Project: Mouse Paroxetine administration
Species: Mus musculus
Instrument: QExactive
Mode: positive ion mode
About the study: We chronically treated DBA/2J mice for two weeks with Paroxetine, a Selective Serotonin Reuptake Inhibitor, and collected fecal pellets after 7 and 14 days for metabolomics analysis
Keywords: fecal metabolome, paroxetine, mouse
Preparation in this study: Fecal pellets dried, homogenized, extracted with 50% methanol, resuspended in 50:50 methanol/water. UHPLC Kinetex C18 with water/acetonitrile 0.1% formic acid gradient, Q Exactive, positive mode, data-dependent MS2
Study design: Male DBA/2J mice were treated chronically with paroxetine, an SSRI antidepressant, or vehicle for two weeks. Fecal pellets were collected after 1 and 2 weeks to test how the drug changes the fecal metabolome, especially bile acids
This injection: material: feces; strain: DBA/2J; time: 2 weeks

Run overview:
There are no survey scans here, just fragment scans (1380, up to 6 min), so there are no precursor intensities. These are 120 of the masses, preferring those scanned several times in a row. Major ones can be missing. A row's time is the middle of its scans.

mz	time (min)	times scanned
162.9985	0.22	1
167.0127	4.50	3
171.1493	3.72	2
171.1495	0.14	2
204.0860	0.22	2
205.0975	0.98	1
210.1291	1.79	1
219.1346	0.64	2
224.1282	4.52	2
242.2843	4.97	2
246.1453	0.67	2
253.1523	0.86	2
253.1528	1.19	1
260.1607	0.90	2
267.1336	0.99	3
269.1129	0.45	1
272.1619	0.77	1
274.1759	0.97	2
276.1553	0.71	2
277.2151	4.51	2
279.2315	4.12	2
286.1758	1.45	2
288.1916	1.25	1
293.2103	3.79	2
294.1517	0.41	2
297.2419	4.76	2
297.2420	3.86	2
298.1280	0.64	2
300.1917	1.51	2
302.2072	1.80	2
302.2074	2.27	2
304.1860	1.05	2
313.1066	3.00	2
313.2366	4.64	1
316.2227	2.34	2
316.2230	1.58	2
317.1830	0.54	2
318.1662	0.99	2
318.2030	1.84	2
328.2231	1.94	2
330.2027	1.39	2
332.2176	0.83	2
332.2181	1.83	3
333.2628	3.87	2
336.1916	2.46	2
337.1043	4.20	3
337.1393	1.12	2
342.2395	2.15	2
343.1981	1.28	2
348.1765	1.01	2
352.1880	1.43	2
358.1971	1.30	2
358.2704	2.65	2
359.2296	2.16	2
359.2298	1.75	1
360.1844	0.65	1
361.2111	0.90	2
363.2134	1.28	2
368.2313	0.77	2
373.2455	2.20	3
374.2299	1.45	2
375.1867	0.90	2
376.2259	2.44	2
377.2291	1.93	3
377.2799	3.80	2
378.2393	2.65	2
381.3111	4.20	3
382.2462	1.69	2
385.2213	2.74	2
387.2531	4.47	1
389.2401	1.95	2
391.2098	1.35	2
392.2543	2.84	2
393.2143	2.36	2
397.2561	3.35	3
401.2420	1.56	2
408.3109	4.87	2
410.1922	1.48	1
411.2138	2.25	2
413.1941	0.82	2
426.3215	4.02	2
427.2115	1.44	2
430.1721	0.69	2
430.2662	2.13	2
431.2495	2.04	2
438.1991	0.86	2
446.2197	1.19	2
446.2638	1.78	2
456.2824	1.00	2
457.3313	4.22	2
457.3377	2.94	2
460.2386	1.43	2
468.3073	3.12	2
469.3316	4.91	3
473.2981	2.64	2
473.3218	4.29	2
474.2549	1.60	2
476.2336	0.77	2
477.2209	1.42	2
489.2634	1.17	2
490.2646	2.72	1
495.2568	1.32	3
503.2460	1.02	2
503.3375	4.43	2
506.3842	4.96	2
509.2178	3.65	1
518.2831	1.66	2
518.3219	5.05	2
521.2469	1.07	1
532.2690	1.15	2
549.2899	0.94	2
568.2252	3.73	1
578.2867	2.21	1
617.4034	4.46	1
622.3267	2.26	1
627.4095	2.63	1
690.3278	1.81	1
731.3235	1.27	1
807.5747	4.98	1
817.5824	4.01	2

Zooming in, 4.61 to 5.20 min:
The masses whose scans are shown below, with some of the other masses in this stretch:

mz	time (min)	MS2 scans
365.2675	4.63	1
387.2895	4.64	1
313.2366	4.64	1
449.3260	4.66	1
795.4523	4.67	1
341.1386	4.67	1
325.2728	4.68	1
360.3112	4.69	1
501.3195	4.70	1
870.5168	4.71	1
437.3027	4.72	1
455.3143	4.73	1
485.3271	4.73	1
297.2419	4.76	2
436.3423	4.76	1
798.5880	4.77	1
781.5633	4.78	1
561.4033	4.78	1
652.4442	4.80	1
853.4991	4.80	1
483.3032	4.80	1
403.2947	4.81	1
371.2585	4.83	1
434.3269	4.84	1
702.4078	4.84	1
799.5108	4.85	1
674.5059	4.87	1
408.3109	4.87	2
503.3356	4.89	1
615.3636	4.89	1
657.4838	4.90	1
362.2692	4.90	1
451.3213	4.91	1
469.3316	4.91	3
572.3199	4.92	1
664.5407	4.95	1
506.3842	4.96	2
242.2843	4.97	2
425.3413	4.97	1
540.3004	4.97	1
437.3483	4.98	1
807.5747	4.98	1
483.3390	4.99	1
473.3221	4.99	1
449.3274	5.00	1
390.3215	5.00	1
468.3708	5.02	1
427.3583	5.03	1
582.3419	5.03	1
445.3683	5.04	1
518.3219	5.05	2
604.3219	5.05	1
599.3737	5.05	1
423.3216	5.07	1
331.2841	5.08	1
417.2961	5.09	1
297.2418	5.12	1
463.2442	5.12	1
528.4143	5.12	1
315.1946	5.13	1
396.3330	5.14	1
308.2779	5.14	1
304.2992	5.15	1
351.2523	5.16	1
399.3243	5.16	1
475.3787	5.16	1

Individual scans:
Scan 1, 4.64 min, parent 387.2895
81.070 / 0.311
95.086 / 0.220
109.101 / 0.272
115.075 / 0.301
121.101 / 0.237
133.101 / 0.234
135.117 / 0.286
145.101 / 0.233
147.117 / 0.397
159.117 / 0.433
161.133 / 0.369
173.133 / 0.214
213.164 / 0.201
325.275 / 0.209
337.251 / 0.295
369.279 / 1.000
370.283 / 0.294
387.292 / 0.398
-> [M+H-2H2O]+ of C25H42O5; probably COC(=O)CCC(C)C1CCC2C3C(O)C(O)C4CC(O)CCC4(C)C3CCC12C or a near isomer. Confidence 0.83. Class: Steroids and steroid derivatives.
Fragment ions: 81.070 C6H9+; 95.086 C7H11+; 109.101 C8H13+; 115.075 C6H11O2+; 121.101 C9H13+; 133.101 C10H13+; 135.117 C10H15+; 145.101 C11H13+; 147.117 C11H15+; 159.117 C12H15+; 161.133 C12H17+; 173.133 C13H17+; 213.164 C16H21+; 337.251 C24H33O+; 369.279 C25H37O2+ loss of H2O; 387.292 precursor
Possible structures (probability): COC(=O)CCC(C)C1CCC2C3C(O)C(O)C4CC(O)CCC4(C)C3CCC12C as [M+H-2H2O]+: 0.23; COC(=O)CCC(C)C1CCC2C3C(O)CC4(O)CC(O)CCC4(C)C3CCC12C as [M+H-2H2O]+: 0.08; COC(=O)CCC(C)C1CCC2C3CC(=O)C4CC(O)CCC4(C)C3CCC12C as [M+H-H2O]+: 0.04; none of these: 0.65

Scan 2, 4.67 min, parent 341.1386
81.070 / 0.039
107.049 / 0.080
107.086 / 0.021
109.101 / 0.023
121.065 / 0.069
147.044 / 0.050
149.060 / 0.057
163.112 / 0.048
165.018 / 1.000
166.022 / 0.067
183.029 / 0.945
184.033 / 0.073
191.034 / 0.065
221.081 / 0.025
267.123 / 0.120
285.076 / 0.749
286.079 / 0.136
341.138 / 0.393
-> Tentative: 8-Prenylnaringenin (C20H20O5, [M+H]+), Oc1cc(O)c2c(c1CC=C(C)C)OC(c1ccc(O)cc1)CC2=O, or a close isomer. The isomer 6-Prenylnaringenin (CC(C)=CCc1c(O)cc2c(c1O)C(=O)CC(c1ccc(O)cc1)O2) fits about as well. Belongs to Phenylpropanoids and polyketides > Flavonoids.
Fragment ions: 107.049 C7H7O+; 121.065 C8H9O+; 147.044 C9H7O2+; 165.018 C8H5O4+; 183.029 C8H7O5+; 191.034 C10H7O4+; 221.081 C12H13O4+; 285.076 C16H13O5+ loss of C4H8; 341.138 precursor

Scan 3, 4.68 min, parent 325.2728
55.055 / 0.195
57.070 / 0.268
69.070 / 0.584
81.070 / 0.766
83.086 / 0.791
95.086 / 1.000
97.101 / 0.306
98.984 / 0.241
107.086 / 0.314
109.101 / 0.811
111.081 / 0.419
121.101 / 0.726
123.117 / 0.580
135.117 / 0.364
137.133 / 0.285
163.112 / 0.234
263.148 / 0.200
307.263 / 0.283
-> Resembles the [M+H-H2O]+ spectrum of FA 16:1 (m/z 237.2213); the precursor differs by +C4H8O2. That gives C20H37O3+. The link is tentative.
Fragment ions: 55.055 C4H7+; 57.070 C4H9+; 69.070 C5H9+; 81.070 C6H9+; 83.086 C6H11+; 95.086 C7H11+; 97.101 C7H13+; 107.086 C8H11+; 109.101 C8H13+; 111.081 C7H11O+; 121.101 C9H13+; 123.117 C9H15+; 135.117 C10H15+; 137.133 C10H17+; 307.263 C20H35O2+ loss of H2O

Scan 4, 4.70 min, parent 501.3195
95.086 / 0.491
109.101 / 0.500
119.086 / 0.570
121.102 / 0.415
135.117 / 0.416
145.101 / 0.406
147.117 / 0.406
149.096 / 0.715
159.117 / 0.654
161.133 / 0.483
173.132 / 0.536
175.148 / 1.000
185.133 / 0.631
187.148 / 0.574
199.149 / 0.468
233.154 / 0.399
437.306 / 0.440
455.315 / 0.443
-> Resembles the [M+H]+ spectrum of ilexgeninA (CC1CCC2(C(=O)O)CCC3(C)C(=CCC4C5(C)CCC(O)C(C)(C(=O)O)C5CCC43C)C2C1(C)O, m/z 503.3367); the precursor differs by -H2. Formula C30H44O6, [M+H]+. The link is tentative.
Fragment ions: 95.086 C7H11+; 109.101 C8H13+; 119.086 C9H11+; 121.102 C9H13+; 135.117 C10H15+; 145.101 C11H13+; 147.117 C11H15+; 159.117 C12H15+; 161.133 C12H17+; 173.132 C13H17+; 175.148 C13H19+; 185.133 C14H17+; 187.148 C14H19+; 199.149 C15H19+; 437.306 C29H41O3+ loss of CH2O2 + H2O

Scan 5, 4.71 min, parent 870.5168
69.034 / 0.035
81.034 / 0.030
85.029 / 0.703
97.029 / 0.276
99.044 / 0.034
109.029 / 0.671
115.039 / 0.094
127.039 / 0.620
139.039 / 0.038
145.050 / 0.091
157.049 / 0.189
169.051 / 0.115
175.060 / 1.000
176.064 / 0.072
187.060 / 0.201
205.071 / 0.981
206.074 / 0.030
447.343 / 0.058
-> Ion C45H76NO15+, likely [M+NH4]+ of C45H72O15; structure open. This scan alone may not settle the call. Confidence 0.83.
Fragment ions: 85.029 C4H5O2+; 97.029 C5H5O2+; 109.029 C6H5O2+; 115.039 C5H7O3+; 127.039 C6H7O3+; 145.050 C6H9O4+; 157.049 C7H9O4+; 169.051 C8H9O4+; 175.060 C7H11O5+; 187.060 C8H11O5+; 205.071 C8H13O6+

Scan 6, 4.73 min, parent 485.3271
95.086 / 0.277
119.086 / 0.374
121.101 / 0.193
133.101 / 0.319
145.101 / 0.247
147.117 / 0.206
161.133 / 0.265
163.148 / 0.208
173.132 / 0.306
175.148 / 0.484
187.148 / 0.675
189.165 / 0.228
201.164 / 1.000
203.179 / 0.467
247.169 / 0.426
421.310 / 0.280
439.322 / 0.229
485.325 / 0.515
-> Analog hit: ilexgeninA | CC1CCC2(C(=O)O)CCC3(C)C(=CCC4C5(C)CCC(O)C(C)(C(=O)O)C5CCC43C)C2C1(C)O | [M+H]+ | delta -18.0106 | -H2O. That gives C30H45O5+. Most simply water lost: an anhydro form, or an in-source dehydration ion of the same compound, position undetermined. The formula is firmer than the structure.
Fragment ions: 95.086 C7H11+; 119.086 C9H11+; 121.101 C9H13+; 133.101 C10H13+; 145.101 C11H13+; 147.117 C11H15+; 161.133 C12H17+; 163.148 C12H19+; 173.132 C13H17+; 175.148 C13H19+; 187.148 C14H19+; 189.165 C14H21+; 201.164 C15H21+; 247.169 C16H23O2+; 421.310 C29H41O2+ loss of CH2O2 + H2O; 439.322 C29H43O3+ loss of CH2O2; 485.325 precursor

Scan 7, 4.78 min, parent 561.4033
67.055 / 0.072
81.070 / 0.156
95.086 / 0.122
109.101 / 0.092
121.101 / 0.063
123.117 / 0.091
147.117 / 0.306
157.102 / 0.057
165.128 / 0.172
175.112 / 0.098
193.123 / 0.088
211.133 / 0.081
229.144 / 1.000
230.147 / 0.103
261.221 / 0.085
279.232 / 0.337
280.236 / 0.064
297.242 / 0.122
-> Ion C30H57O9+, likely [M+H]+ of C30H56O9; structure open. Confidence 0.95.
Fragment ions: 67.055 C5H7+; 81.070 C6H9+; 95.086 C7H11+; 109.101 C8H13+; 121.101 C9H13+; 123.117 C9H15+; 147.117 C11H15+; 157.102 C12H13+; 165.128 C11H17O+; 175.112 C12H15O+; 193.123 C12H17O2+; 211.133 C12H19O3+; 229.144 C12H21O4+; 261.221 C18H29O+; 279.232 C18H31O2+; 297.242 C18H33O3+

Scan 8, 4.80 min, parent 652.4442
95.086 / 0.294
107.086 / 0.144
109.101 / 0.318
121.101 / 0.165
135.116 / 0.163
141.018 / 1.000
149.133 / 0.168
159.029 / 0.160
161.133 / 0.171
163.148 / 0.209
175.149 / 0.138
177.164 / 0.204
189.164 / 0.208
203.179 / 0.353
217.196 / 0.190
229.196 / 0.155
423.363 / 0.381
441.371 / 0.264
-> Ion C36H62NO9+, likely [M+NH4]+ of C36H58O9; structure open. Confidence 0.96.
Fragment ions: 95.086 C7H11+; 107.086 C8H11+; 109.101 C8H13+; 121.101 C9H13+; 135.116 C10H15+; 141.018 C6H5O4+; 149.133 C11H17+; 159.029 C6H7O5+; 161.133 C12H17+; 163.148 C12H19+; 175.149 C13H19+; 177.164 C13H21+; 189.164 C14H21+; 203.179 C15H23+; 217.196 C16H25+; 229.196 C17H25+; 423.363 C30H47O+; 441.371 C30H49O2+

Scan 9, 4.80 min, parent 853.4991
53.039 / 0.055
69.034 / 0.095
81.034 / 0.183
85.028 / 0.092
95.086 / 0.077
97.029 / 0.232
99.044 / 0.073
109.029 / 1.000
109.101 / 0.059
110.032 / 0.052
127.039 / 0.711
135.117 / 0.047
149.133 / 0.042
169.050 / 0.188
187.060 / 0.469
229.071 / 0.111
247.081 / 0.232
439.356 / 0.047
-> Ion C45H73O15+, likely [M+H]+ of C45H72O15; structure open. Confidence 0.96.
Fragment ions: 53.039 C4H5+; 69.034 C4H5O+; 81.034 C5H5O+; 85.028 C4H5O2+; 95.086 C7H11+; 97.029 C5H5O2+; 99.044 C5H7O2+; 109.029 C6H5O2+; 109.101 C8H13+; 127.039 C6H7O3+; 135.117 C10H15+; 149.133 C11H17+; 169.050 C8H9O4+; 187.060 C8H11O5+; 229.071 C10H13O6+; 247.081 C10H15O7+; 439.356 C30H47O2+

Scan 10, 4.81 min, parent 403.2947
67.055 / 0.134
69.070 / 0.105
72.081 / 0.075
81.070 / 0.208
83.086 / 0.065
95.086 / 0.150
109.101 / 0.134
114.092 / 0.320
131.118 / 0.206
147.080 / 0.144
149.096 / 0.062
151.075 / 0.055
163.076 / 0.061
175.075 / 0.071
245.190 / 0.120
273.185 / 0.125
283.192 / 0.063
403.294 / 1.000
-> Ion formula probably C24H39N2O3+. Confidence 0.52.
Fragment ions: 67.055 C5H7+; 69.070 C5H9+; 72.081 C4H10N+; 81.070 C6H9+; 83.086 C6H11+; 95.086 C7H11+; 109.101 C8H13+; 114.092 C6H12NO+; 131.118 C6H15N2O+; 147.080 C10H11O+; 149.096 C10H13O+; 151.075 C9H11O2+; 163.076 C10H11O2+; 175.075 C11H11O2+; 245.190 C17H25O+; 273.185 C18H25O2+; 283.192 C19H25NO+•; 403.294 precursor

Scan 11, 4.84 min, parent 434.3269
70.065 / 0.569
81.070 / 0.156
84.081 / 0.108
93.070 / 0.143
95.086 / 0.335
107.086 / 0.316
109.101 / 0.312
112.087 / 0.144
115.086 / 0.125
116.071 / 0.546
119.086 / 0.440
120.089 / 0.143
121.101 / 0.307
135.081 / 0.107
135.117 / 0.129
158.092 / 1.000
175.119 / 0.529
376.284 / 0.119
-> Ion formula C26H44NO4+; adduct and structure open. This scan alone may not settle the call. Confidence 0.97.
Fragment ions: 81.070 C6H9+; 93.070 C7H9+; 95.086 C7H11+; 107.086 C8H11+; 109.101 C8H13+; 119.086 C9H11+; 121.101 C9H13+; 135.081 C9H11O+; 135.117 C10H15+; 376.284 C23H38NO3+ loss of C3H6O

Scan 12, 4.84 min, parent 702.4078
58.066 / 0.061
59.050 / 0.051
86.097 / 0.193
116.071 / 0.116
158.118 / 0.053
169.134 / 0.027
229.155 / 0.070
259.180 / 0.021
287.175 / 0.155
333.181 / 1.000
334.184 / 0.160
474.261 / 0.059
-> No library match. No confident formula. Small ions: 116.071 C5H10NO2+, 86.097 C5H12N+, 59.050 C3H7O+, 58.066 C3H8N+.

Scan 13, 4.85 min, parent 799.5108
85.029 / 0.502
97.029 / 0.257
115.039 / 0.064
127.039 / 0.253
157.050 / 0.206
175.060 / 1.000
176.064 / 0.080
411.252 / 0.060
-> Ion formula probably C48H72NaO8+. This scan alone may not settle the call. Confidence 0.76.
Fragment ions: 85.029 C4H5O2+; 97.029 C5H5O2+; 115.039 C5H7O3+; 127.039 C6H7O3+; 157.050 C7H9O4+; 175.060 C7H11O5+
Possible structures for C24H36O4 [2M+Na]+ (probability): 9(11),(5beta)-Cholenic acid-3alpha-ol-12-one, CC(CCC(=O)O)C1CCC2C3CCC4CC(O)CCC4(C)C3=CC(=O)C12C: 0.07; COC1CCC2(C)C(CCC3C2CCC2(C)C(C4=CC(=O)OC4)CCC32O)C1: 0.03; none of these: 0.90

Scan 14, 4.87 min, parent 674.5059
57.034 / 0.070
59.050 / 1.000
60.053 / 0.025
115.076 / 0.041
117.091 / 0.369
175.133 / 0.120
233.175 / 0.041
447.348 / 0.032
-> C33H68O12, seen as [M+NH4]+; assigned to PPG (11), CC(O)COC(C)COC(C)COC(C)COC(C)COC(C)COC(C)COC(C)COC(C)COC(C)COC(C)CO. Confidence 0.94. Class: Organooxygen compounds.
Fragment ions: 57.034 C3H5O+; 59.050 C3H7O+; 115.076 C6H11O2+; 117.091 C6H13O2+; 175.133 C9H19O3+; 233.175 C12H25O4+
Possible structures for C33H68O12 [M+NH4]+ (probability): PPG (11), CC(O)COC(C)COC(C)COC(C)COC(C)COC(C)COC(C)COC(C)COC(C)COC(C)COC(C)CO: 0.94; none of these: 0.06

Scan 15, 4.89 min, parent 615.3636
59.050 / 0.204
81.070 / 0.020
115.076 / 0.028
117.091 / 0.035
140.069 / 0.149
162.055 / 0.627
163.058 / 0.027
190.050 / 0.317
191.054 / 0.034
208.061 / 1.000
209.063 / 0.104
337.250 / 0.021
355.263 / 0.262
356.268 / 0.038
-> Ion formula probably C34H51N2O8+. Confidence 0.65. Class: Steroids and steroid derivatives.
Fragment ions: 59.050 C3H7O+; 162.055 C9H8NO2+; 190.050 C10H8NO3+; 208.061 C10H10NO4+; 355.263 C24H35O2+

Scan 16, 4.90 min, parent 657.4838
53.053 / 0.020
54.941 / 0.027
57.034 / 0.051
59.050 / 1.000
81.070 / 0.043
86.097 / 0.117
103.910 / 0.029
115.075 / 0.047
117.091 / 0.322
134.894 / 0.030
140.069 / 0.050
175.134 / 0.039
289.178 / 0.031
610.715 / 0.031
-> Elutes with scan 14, and together they fit one molecule, C33H68O12, as [M+NH4]+ there and [M+H]+ here. Going by this scan only: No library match. Tentative formulas, best first: C39H65N2O6+, score 0.16. Small ions: 86.097 C5H12N+, 59.050 C3H7O+, 57.034 C3H5O+.

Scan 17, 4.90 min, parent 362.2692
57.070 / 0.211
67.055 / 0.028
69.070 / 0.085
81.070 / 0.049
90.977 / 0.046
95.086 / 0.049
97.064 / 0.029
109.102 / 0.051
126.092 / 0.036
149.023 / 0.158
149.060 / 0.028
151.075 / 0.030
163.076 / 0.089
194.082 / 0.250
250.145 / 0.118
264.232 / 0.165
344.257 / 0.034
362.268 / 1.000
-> Level 4: C22H36NO3+.
Fragment ions: 57.070 C4H9+; 67.055 C5H7+; 69.070 C5H9+; 81.070 C6H9+; 95.086 C7H11+; 97.064 C6H9O+; 109.102 C8H13+; 126.092 C7H12NO+; 149.023 C8H5O3+; 149.060 C9H9O2+; 151.075 C9H11O2+; 163.076 C10H11O2+; 194.082 C10H12NO3+; 250.145 C14H20NO3+; 264.232 C17H30NO+ loss of C5H6O2; 344.257 C22H34NO2+ loss of H2O; 362.268 precursor

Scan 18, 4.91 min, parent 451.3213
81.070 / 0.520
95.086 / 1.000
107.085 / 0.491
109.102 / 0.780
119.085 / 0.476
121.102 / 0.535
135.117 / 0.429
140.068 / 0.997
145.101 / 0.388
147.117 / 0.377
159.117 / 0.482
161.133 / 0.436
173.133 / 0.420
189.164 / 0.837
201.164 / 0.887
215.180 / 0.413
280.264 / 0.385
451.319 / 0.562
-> Ion formula C30H43O3+; adduct and structure open. Confidence 1.00.
Fragment ions: 81.070 C6H9+; 95.086 C7H11+; 107.085 C8H11+; 109.102 C8H13+; 119.085 C9H11+; 121.102 C9H13+; 135.117 C10H15+; 145.101 C11H13+; 147.117 C11H15+; 159.117 C12H15+; 161.133 C12H17+; 173.133 C13H17+; 189.164 C14H21+; 201.164 C15H21+; 215.180 C16H23+; 451.319 precursor

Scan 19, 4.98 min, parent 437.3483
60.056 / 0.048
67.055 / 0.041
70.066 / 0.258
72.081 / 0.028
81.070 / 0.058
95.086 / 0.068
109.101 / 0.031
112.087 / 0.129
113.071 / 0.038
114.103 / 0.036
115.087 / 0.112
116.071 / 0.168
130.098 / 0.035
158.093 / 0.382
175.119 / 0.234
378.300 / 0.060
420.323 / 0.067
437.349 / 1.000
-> Ion formula C24H45N4O3+; adduct and structure open. Confidence 1.00. Class: Carboxylic acids and derivatives.
Fragment ions: 67.055 C5H7+; 70.066 C4H8N+; 72.081 C4H10N+; 81.070 C6H9+; 95.086 C7H11+; 109.101 C8H13+; 112.087 C5H10N3+; 113.071 C5H9N2O+; 114.103 C5H12N3+; 115.087 C5H11N2O+; 116.071 C5H10NO2+; 130.098 C5H12N3O+; 158.093 C6H12N3O2+; 175.119 C6H15N4O2+; 378.300 C23H40NO3+ loss of CH5N3; 420.323 C24H42N3O3+ loss of NH3; 437.349 precursor

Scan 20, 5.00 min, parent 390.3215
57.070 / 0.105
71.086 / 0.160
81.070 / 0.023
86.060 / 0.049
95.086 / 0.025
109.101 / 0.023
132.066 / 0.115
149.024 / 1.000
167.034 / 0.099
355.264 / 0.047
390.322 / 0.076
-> Ion formula probably C21H44NO5+. This scan alone may not settle the call.

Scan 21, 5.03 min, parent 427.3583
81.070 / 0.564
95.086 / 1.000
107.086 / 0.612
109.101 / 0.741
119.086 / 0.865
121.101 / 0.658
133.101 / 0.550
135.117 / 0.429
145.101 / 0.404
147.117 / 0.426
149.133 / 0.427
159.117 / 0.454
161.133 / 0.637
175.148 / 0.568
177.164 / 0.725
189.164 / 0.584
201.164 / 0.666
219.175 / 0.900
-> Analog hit: a known compound | CC(=CCCC(C)C1CCC2(C)C3=CCC4C(C)(C)C(=O)CCC4(C)C3CCC12C)C(=O)O | [M+H]+ | delta -27.9949 | -CO. Ion C29H47O2+, neutral C29H46O2. The link is tentative.
Fragment ions: 81.070 C6H9+; 95.086 C7H11+; 107.086 C8H11+; 109.101 C8H13+; 119.086 C9H11+; 121.101 C9H13+; 133.101 C10H13+; 135.117 C10H15+; 145.101 C11H13+; 147.117 C11H15+; 149.133 C11H17+; 159.117 C12H15+; 161.133 C12H17+; 175.148 C13H19+; 177.164 C13H21+; 189.164 C14H21+; 201.164 C15H21+; 219.175 C15H23O+

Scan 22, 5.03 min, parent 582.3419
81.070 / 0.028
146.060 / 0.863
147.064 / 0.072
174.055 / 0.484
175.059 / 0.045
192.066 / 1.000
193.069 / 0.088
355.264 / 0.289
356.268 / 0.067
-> Ion C34H48NO7+, likely [M+H]+ of C34H47NO7; structure open. Confidence 0.96. Class: Steroids and steroid derivatives.
Fragment ions: 146.060 C9H8NO+; 174.055 C10H8NO2+; 192.066 C10H10NO3+; 355.264 C24H35O2+
Possible structures for C34H47NO7 [M+H]+ (probability): CC(CCC(=O)O)C1CCC2C3C(O)CC4CC(OC(=O)CC5C(=O)Nc6ccccc65)CCC4(C)C3CC(O)C12C (in silico): 0.17; none of these: 0.83

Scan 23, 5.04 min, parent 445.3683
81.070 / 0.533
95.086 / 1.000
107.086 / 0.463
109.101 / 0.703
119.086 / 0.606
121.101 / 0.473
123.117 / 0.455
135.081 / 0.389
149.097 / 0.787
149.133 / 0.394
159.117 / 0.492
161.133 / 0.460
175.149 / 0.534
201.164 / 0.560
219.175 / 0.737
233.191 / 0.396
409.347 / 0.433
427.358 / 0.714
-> Level 3: related to the [M+H]+ ion of Allobetulin, CC1(C)CCC23CCC4(C)C(CCC5C6(C)CCC(O)C(C)(C)C6CCC54C)C2C1OC3, with +O -CH2 (+1.9793 Da). Ion C29H49O3+, neutral C29H48O3. The formula is firmer than the structure.
Fragment ions: 81.070 C6H9+; 95.086 C7H11+; 107.086 C8H11+; 109.101 C8H13+; 119.086 C9H11+; 121.101 C9H13+; 123.117 C9H15+; 135.081 C9H11O+; 149.097 C10H13O+; 149.133 C11H17+; 159.117 C12H15+; 161.133 C12H17+; 175.149 C13H19+; 201.164 C15H21+; 219.175 C15H23O+; 233.191 C16H25O+; 409.347 C29H45O+ loss of 2 H2O; 427.358 C29H47O2+ loss of H2O

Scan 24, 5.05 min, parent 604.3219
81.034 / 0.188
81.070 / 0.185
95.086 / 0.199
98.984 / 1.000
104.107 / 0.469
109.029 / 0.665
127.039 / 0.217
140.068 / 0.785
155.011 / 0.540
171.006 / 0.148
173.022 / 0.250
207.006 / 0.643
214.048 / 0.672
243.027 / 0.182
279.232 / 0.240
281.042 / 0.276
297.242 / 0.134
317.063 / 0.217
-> Comes out with scan 22, and together they fit one molecule, C34H47NO7, as [M+H]+ there and [M+Na]+ here. That would make the ion C34H47NNaO7+.
Fragment ions: 81.034 C5H5O+; 81.070 C6H9+; 95.086 C7H11+; 104.107 C5H14NO+; 109.029 C6H5O2+; 127.039 C6H7O3+; 140.068 C5H11NNaO2+; 173.022 C8H6NaO3+; 214.048 C10H9NNaO3+; 243.027 C11H8NaO5+; 281.042 C14H10NaO5+; 317.063 C14H14NaO7+

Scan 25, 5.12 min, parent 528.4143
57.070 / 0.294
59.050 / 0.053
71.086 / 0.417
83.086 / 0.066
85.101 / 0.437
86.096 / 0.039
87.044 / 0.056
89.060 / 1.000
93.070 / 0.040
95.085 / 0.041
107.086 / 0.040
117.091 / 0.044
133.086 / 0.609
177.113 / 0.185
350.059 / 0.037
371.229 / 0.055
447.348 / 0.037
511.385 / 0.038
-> [M+NH4]+ of C26H54O9; probably CCCCCCCCCCOCCOCCOCCOCCOCCOCCOCCOCCO or a near isomer. Confidence 0.70. Class: Organooxygen compounds.
Fragment ions: 57.070 C4H9+; 59.050 C3H7O+; 71.086 C5H11+; 83.086 C6H11+; 85.101 C6H13+; 87.044 C4H7O2+; 89.060 C4H9O2+; 93.070 C7H9+; 95.085 C7H11+; 107.086 C8H11+; 117.091 C6H13O2+; 133.086 C6H13O3+; 177.113 C8H17O4+; 371.229 C16H35O9+

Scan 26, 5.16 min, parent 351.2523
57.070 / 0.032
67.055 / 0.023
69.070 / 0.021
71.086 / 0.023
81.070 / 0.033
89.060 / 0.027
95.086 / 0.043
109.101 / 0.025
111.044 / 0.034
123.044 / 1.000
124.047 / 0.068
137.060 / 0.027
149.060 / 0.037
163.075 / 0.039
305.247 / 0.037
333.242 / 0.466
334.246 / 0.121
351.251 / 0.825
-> Level 4: C21H35O4+.
Fragment ions: 95.086 C7H11+; 123.044 C7H7O2+; 333.242 C21H33O3+ loss of H2O; 351.251 precursor

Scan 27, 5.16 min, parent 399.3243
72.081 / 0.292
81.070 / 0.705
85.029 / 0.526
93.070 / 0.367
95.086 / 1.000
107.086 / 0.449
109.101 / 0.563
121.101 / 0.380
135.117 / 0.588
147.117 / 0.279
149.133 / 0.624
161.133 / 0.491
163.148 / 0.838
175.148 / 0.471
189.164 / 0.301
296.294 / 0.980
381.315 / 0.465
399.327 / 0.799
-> Ion formula C27H43O2+; adduct and structure open. Confidence 1.00.
Fragment ions: 81.070 C6H9+; 85.029 C4H5O2+; 93.070 C7H9+; 95.086 C7H11+; 107.086 C8H11+; 109.101 C8H13+; 121.101 C9H13+; 135.117 C10H15+; 147.117 C11H15+; 149.133 C11H17+; 161.133 C12H17+; 163.148 C12H19+; 175.148 C13H19+; 189.164 C14H21+; 381.315 C27H41O+ loss of H2O; 399.327 precursor

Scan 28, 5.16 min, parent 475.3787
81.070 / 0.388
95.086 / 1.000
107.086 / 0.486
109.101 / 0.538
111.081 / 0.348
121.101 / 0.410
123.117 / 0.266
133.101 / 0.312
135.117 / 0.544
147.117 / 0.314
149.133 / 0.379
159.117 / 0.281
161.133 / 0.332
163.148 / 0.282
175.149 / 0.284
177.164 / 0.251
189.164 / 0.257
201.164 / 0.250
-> Ion formula C30H51O4+; adduct and structure open. Confidence 1.00. Class: Prenol lipids.
Fragment ions: 81.070 C6H9+; 95.086 C7H11+; 107.086 C8H11+; 109.101 C8H13+; 111.081 C7H11O+; 121.101 C9H13+; 123.117 C9H15+; 133.101 C10H13+; 135.117 C10H15+; 147.117 C11H15+; 149.133 C11H17+; 159.117 C12H15+; 161.133 C12H17+; 163.148 C12H19+; 175.149 C13H19+; 177.164 C13H21+; 189.164 C14H21+; 201.164 C15H21+

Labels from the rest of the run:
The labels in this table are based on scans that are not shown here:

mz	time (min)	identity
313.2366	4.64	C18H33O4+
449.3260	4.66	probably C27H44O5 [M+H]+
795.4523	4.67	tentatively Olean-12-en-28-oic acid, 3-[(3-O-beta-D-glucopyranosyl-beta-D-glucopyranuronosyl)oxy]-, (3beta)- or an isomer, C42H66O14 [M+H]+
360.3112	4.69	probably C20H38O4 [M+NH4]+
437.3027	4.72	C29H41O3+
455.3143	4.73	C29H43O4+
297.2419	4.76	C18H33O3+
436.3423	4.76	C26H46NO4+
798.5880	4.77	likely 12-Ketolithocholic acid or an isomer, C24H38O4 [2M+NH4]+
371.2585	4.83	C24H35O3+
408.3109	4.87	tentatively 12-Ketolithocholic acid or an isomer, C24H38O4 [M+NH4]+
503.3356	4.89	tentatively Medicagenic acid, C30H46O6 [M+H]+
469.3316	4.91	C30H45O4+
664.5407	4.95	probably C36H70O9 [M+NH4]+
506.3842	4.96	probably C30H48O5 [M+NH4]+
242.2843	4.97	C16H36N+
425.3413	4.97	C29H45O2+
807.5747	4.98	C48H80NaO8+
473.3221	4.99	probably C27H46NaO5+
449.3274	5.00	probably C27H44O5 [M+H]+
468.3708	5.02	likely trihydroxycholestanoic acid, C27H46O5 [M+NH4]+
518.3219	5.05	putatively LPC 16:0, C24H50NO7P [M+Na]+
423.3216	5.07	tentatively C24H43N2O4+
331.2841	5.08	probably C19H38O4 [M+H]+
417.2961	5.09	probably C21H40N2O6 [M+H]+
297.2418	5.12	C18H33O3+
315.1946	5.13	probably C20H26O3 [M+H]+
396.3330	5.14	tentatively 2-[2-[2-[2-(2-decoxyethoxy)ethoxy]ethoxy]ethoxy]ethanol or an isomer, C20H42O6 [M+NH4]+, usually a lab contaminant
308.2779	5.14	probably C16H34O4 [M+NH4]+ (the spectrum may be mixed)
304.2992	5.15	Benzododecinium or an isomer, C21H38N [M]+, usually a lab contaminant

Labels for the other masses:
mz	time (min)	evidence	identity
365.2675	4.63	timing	probably [M+Na]+ of the molecule that gives 360.3112 (C20H38O4)
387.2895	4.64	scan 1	likely COC(=O)CCC(C)C1CCC2C3C(O)C(O)C4CC(O)CCC4(C)C3CCC12C or an isomer, C25H42O5 [M+H-2H2O]+
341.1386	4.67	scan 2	tentatively 8-Prenylnaringenin or an isomer, C20H20O5 [M+H]+
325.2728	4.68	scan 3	C20H37O3+
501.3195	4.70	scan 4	probably C30H44O6 [M+H]+
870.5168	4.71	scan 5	probably C45H72O15 [M+NH4]+
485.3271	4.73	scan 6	C30H45O5+
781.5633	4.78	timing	probably [2M+H]+ of the molecule that gives 798.5880 (likely 12-Ketolithocholic acid or an isomer)
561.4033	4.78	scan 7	probably C30H56O9 [M+H]+
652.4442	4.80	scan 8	probably C36H58O9 [M+NH4]+
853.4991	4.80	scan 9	probably C45H72O15 [M+H]+
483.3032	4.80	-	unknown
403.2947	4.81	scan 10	tentatively C24H39N2O3+
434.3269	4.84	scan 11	probably C26H44NO4+
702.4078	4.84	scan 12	unknown
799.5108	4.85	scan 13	tentatively C48H72NaO8+
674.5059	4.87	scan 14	PPG (11), C33H68O12 [M+NH4]+, usually a lab contaminant
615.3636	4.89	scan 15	tentatively C34H51N2O8+
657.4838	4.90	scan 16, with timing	probably [M+H]+ of the molecule that gives 674.5059 (PPG (11)), usually a lab contaminant
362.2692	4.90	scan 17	C22H36NO3+
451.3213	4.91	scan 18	C30H43O3+
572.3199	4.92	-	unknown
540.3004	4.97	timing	probably [M+2Na-H]+ of the molecule that gives 518.3219 (putatively LPC 16:0)
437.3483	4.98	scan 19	C24H45N4O3+
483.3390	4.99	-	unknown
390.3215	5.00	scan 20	tentatively C21H44NO5+
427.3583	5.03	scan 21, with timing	probably [M+H-H2O]+ of the molecule that gives 445.3683 (C29H48O3)
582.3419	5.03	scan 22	probably C34H47NO7 [M+H]+
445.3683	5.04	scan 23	probably C29H48O3 [M+H]+
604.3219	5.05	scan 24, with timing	probably [M+Na]+ of the molecule that gives 582.3419 (C34H47NO7)
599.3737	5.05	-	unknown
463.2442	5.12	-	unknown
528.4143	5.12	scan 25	likely CCCCCCCCCCOCCOCCOCCOCCOCCOCCOCCOCCO or an isomer, C26H54O9 [M+NH4]+, usually a lab contaminant
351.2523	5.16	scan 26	C21H35O4+
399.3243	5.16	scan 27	C27H43O2+
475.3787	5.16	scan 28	C30H51O4+

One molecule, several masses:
- At 4.69 min, 2 masses probably come from one molecule, C20H38O4: 360.3112 [M+NH4]+ and 365.2675 [M+Na]+.
- At 4.77 min, 2 masses probably come from one molecule, likely 12-Ketolithocholic acid or an isomer (C24H38O4): 798.5880 [2M+NH4]+ and 781.5633 [2M+H]+.
- At 4.87 min, 2 masses probably come from one molecule, PPG (11) (C33H68O12), usually a lab contaminant: 674.5059 [M+NH4]+ and 657.4838 [M+H]+.
- At 5.03 min, 2 masses probably come from one molecule, C34H47NO7: 582.3419 [M+H]+ and 604.3219 [M+Na]+.
- At 5.04 min, 2 masses probably come from one molecule, C29H48O3: 445.3683 [M+H]+ and 427.3583 [M+H-H2O]+.
- At 5.05 min, 2 masses probably come from one molecule, putatively LPC 16:0 (C24H50NO7P): 518.3219 [M+Na]+ and 540.3004 [M+2Na-H]+.